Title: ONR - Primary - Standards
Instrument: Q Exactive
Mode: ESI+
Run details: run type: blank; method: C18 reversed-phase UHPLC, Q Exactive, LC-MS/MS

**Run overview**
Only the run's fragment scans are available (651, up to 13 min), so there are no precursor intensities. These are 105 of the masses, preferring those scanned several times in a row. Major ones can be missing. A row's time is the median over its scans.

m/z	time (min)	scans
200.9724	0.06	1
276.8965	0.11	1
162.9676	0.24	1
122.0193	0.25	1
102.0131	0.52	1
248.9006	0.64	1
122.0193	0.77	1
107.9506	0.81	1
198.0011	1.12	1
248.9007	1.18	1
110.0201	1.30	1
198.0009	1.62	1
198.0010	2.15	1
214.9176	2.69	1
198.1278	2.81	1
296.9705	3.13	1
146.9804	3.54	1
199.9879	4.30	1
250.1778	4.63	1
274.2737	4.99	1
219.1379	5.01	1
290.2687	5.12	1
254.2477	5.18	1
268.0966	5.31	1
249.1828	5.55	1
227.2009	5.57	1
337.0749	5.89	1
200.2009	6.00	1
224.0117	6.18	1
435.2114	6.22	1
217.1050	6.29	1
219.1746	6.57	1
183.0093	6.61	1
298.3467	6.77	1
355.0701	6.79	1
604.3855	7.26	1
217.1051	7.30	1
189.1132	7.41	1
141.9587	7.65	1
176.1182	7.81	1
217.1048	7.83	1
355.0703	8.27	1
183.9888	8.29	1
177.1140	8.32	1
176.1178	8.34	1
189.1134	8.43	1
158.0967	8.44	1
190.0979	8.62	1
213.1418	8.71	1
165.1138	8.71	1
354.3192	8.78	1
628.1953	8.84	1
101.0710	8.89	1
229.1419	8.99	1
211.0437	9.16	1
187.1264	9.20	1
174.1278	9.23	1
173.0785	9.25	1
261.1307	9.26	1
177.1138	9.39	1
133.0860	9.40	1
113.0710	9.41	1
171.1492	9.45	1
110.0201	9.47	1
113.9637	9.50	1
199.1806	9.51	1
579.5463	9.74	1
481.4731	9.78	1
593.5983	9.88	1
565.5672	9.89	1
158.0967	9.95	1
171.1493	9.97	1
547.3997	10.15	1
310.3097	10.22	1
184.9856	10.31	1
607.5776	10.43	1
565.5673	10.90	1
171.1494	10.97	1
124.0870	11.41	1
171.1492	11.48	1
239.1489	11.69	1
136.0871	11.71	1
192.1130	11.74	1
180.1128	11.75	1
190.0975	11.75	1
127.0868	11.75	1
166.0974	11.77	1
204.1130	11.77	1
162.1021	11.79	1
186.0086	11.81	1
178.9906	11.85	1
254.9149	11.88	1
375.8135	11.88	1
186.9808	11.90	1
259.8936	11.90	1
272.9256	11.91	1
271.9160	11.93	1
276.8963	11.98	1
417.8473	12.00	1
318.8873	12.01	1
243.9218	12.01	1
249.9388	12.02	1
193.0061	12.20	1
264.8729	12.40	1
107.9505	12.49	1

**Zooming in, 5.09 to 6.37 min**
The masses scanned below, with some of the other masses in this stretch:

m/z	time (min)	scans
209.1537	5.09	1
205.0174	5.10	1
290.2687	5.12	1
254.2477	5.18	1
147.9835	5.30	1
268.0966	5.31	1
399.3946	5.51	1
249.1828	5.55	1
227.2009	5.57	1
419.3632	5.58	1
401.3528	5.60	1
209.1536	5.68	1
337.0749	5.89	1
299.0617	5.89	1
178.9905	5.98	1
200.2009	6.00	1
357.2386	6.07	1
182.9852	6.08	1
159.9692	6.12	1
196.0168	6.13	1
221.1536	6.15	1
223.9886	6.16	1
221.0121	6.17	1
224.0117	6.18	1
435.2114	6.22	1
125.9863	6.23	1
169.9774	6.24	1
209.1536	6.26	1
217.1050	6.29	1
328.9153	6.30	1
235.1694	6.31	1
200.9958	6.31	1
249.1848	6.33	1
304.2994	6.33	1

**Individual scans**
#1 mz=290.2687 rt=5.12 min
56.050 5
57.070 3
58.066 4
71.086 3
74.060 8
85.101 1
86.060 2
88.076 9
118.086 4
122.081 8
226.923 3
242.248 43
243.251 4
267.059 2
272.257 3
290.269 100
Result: Likely formula C16H35NO3 ([M+H]+, ion C16H36NO3+).
Structure candidates for C16H35NO3 [M+H]+, most likely first: 0.49 N,N-bis(2-hydroxyethyl)dodecan-1-amine oxide, CCCCCCCCCCCC[N+]([O-])(CCO)CCO | 0.51 none of these
Assigned peaks: m/z 56.050 C3H6N+ | m/z 57.070 C4H9+ | m/z 58.066 C3H8N+ | m/z 71.086 C5H11+ | m/z 74.060 C3H8NO+ | m/z 86.060 C4H8NO+ | m/z 88.076 C4H10NO+ | m/z 118.086 C5H12NO2+ (C11H24O lost) | m/z 122.081 C4H12NO3+ (C12H24 lost) | m/z 242.248 C15H32NO+ (CH4O2 lost) | m/z 290.269 C16H36NO3+ (precursor)

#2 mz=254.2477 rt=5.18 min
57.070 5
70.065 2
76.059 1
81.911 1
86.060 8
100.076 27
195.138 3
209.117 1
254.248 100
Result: The ion is C16H32NO+.
Assigned peaks: m/z 57.070 C4H9+ (C12H23NO lost) | m/z 70.065 C4H8N+ (C12H24O lost) | m/z 86.060 C4H8NO+ (C12H24 lost) | m/z 100.076 C5H10NO+ (C11H22 lost) | m/z 254.248 C16H32NO+ (precursor)

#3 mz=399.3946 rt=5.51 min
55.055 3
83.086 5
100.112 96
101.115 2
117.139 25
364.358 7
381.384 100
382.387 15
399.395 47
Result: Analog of 3-hydroxyoctadecanoyl amylamine (CCCCCCCCCCCCCCCC(O)CC(=O)NCCCCC); mass difference +29.0265, +CH3N. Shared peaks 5, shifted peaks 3. So [M+H]+ of C24H50N2O2. The formula is firmer than the structure.
Assigned peaks: m/z 55.055 C4H7+ | m/z 83.086 C6H11+ | m/z 100.112 C6H14N+ | m/z 117.139 C6H17N2+ | m/z 381.384 C24H49N2O+ (H2O lost) | m/z 399.395 C24H51N2O2+ (precursor)

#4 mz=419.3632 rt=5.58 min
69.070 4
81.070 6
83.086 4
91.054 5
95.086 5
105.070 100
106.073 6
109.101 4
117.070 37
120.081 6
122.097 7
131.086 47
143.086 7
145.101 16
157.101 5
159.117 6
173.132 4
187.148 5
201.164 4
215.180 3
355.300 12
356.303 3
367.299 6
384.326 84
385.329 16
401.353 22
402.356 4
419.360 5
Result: Likely formula C26H46N2O2 ([M+H]+, ion C26H47N2O2+).
Assigned peaks: m/z 69.070 C5H9+ | m/z 81.070 C6H9+ | m/z 91.054 C7H7+ | m/z 95.086 C7H11+ | m/z 105.070 C8H9+ | m/z 117.070 C9H9+ | m/z 120.081 C8H10N+ | m/z 122.097 C8H12N+ | m/z 131.086 C10H11+ | m/z 143.086 C11H11+ | m/z 145.101 C11H13+ | m/z 157.101 C12H13+ | m/z 159.117 C12H15+ | m/z 187.148 C14H19+ | m/z 201.164 C15H21+ | m/z 355.300 C25H39O+ | m/z 384.326 C26H42NO+ (H2O + NH3 lost) | m/z 401.353 C26H45N2O+ (H2O lost) | m/z 419.360 C26H47N2O2+ (precursor)

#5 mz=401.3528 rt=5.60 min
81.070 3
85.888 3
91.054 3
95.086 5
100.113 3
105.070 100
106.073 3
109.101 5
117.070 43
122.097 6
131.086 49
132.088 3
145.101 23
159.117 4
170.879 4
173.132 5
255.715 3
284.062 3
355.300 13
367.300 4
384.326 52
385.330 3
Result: Elutes with scan 4, and the two masses fit one molecule, C26H46N2O2, as [M+H]+ there and [M+H-H2O]+ here. That would make the ion C26H45N2O+.
Assigned peaks: m/z 95.086 C7H11+ | m/z 105.070 C8H9+ | m/z 109.101 C8H13+ | m/z 117.070 C9H9+ | m/z 122.097 C8H12N+ | m/z 131.086 C10H11+ | m/z 145.101 C11H13+ | m/z 159.117 C12H15+ | m/z 173.132 C13H17+ | m/z 355.300 C25H39O+ (CH6N2 lost) | m/z 384.326 C26H42NO+ (NH3 lost)

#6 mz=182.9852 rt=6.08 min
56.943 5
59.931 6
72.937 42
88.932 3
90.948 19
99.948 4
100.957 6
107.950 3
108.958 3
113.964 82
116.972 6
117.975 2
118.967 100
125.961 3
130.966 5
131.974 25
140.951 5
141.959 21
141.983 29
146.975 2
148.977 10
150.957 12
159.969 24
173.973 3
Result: Reads as inorganic or metal-containing ion.

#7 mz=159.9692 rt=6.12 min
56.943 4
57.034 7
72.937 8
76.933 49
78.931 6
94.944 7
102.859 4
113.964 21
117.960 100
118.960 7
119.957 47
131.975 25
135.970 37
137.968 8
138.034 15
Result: Reads as inorganic or metal-containing ion.

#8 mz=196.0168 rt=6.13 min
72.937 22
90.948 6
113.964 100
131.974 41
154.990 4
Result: Reads as inorganic or metal-containing ion.

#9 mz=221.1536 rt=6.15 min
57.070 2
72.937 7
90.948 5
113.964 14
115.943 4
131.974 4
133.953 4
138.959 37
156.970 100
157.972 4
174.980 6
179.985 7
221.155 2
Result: Tentative composition C14H21O2+. The call may need more than this one scan. Much of the strong signal is not assigned to this ion.

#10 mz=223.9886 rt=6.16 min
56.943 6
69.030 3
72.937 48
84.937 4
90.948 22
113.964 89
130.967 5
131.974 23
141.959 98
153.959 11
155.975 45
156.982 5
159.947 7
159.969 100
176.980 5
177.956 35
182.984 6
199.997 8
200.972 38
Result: Reads as inorganic or metal-containing ion.

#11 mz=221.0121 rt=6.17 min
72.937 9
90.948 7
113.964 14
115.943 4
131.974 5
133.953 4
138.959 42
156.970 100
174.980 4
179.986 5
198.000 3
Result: Reads as inorganic or metal-containing ion.

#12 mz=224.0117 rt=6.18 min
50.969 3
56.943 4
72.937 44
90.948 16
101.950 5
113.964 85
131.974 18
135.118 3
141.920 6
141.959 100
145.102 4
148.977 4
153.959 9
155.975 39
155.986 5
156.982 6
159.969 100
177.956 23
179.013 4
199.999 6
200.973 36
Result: Reads as inorganic or metal-containing ion.

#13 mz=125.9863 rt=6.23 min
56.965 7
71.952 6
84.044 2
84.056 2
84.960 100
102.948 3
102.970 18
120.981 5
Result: Probably not a sample metabolite as such: calcium adduct ion, CaC3H4NO2+.

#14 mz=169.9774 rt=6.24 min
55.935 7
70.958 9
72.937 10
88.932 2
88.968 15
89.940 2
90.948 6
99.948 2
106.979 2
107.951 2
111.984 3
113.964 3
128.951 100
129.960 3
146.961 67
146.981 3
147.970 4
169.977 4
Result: Reads as inorganic or metal-containing ion.

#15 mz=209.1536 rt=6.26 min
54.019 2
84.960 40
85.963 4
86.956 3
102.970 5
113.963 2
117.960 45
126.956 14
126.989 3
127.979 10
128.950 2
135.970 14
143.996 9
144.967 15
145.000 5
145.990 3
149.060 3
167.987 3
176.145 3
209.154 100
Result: Reads as inorganic or metal-containing ion. This scan alone may not settle the call.

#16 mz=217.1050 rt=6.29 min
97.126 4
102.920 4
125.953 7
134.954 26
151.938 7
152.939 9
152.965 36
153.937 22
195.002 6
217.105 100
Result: Reads as inorganic or metal-containing ion.

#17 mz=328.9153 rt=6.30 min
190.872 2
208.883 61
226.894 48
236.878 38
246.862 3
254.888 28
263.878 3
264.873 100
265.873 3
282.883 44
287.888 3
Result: Reads as inorganic or metal-containing ion.

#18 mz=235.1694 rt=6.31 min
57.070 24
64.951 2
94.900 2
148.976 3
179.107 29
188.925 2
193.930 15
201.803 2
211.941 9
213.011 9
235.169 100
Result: Tentatively 3,5-Ditert-butyl-4-hydroxybenzaldehyde, CC(C)(C)c1cc(C=O)cc(C(C)(C)C)c1O (C15H22O2, [M+H]+).
Structure candidates for C15H22O2 [M+H]+, most likely first: 0.53 3,5-Ditert-butyl-4-hydroxybenzaldehyde, CC(C)(C)c1cc(C=O)cc(C(C)(C)C)c1O | 0.08 3,5-Di-tert-butylsalicylaldehyde, CC(C)(C)c1cc(C=O)c(O)c(C(C)(C)C)c1 | 0.39 none of these
Assigned peaks: m/z 57.070 C4H9+ (C11H14O2 lost) | m/z 179.107 C11H15O2+ (C4H8 lost) | m/z 235.169 C15H23O2+ (precursor)

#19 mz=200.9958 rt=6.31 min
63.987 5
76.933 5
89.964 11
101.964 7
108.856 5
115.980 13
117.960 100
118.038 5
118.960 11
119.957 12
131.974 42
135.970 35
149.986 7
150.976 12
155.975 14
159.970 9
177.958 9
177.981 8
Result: Reads as inorganic or metal-containing ion.

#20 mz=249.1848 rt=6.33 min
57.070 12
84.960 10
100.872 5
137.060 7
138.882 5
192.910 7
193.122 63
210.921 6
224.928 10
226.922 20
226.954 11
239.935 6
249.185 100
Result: Likely formula C16H24O2 ([M+H]+, ion C16H25O2+).
Structure candidates for C16H24O2 [M+H]+, most likely first: 0.43 3',5'-Bis(tert-butyl)-4'-hydroxyacetophenone, CC(=O)c1cc(C(C)(C)C)c(O)c(C(C)(C)C)c1 | 0.06 8-tert-butyl-2,2,5-trimethyl-3,4-dihydrochromen-6-ol, Cc1c(O)cc(C(C)(C)C)c2c1CCC(C)(C)O2 | 0.03 CC(C)(C)CC(=O)c1ccc(OC(C)(C)C)cc1 | 0.48 none of these
Assigned peaks: m/z 57.070 C4H9+ (C12H16O2 lost) | m/z 137.060 C8H9O2+ (C8H16 lost) | m/z 193.122 C12H17O2+ (C4H8 lost) | m/z 249.185 C16H25O2+ (precursor)

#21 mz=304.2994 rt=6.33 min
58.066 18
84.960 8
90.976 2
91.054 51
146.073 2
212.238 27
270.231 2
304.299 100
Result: [M]+ of C21H38N: Benzododecinium, CCCCCCCCCCCC[N+](C)(C)Cc1ccccc1, or an isomer much like it.
Assigned peaks: m/z 58.066 C3H8N+ | m/z 91.054 C7H7+ | m/z 212.238 C14H30N+ (C7H8 lost) | m/z 304.299 C21H38N+ (precursor)

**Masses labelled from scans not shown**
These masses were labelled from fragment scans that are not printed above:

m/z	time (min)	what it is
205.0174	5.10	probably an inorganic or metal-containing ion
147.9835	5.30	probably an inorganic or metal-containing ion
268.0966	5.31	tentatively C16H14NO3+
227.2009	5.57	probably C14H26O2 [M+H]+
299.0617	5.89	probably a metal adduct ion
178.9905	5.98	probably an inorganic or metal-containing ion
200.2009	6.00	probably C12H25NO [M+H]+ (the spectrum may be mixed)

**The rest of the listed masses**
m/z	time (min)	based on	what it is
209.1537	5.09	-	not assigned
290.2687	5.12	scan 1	probably C16H35NO3 [M+H]+
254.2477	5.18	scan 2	C16H32NO+
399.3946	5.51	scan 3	probably C24H50N2O2 [M+H]+
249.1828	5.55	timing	probably [M+Na]+ of the molecule that gives 227.2009 (C14H26O2)
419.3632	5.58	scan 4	probably C26H46N2O2 [M+H]+
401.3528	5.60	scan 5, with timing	probably [M+H-H2O]+ of the molecule that gives 419.3632 (C26H46N2O2)
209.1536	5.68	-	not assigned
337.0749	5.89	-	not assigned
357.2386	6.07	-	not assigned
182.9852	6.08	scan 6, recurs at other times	probably an inorganic or metal-containing ion (perhaps background, or a peak's tail)
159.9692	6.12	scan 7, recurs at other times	probably an inorganic or metal-containing ion (perhaps background, or a peak's tail)
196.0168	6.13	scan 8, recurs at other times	probably an inorganic or metal-containing ion (perhaps background, or a peak's tail)
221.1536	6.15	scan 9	tentatively C14H21O2+ (the spectrum may be mixed)
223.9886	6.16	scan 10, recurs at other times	probably an inorganic or metal-containing ion (perhaps background, or a peak's tail)
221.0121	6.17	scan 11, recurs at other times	probably an inorganic or metal-containing ion (perhaps background, or a peak's tail)
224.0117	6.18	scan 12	probably an inorganic or metal-containing ion
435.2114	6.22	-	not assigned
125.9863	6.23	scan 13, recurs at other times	probably a calcium adduct ion (perhaps background, or a peak's tail)
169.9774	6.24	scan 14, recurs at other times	probably an inorganic or metal-containing ion (perhaps background, or a peak's tail)
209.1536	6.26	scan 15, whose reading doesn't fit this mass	not assigned
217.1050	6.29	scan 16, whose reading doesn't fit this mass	not assigned
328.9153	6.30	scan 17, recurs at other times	probably an inorganic or metal-containing ion (perhaps background, or a peak's tail)
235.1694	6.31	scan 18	tentatively 3,5-Ditert-butyl-4-hydroxybenzaldehyde, C15H22O2 [M+H]+, usually a lab contaminant
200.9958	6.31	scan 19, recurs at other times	probably an inorganic or metal-containing ion (perhaps background, or a peak's tail)
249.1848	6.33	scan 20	probably C16H24O2 [M+H]+
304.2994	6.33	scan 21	Benzododecinium or an isomer, C21H38N [M]+, usually a lab contaminant

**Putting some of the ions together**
- At 5.57 min, 2 masses probably come from one molecule, C14H26O2: 227.2009 [M+H]+ and 249.1828 [M+Na]+.
- At 5.58 min, 2 masses probably come from one molecule, C26H46N2O2: 419.3632 [M+H]+ and 401.3528 [M+H-H2O]+.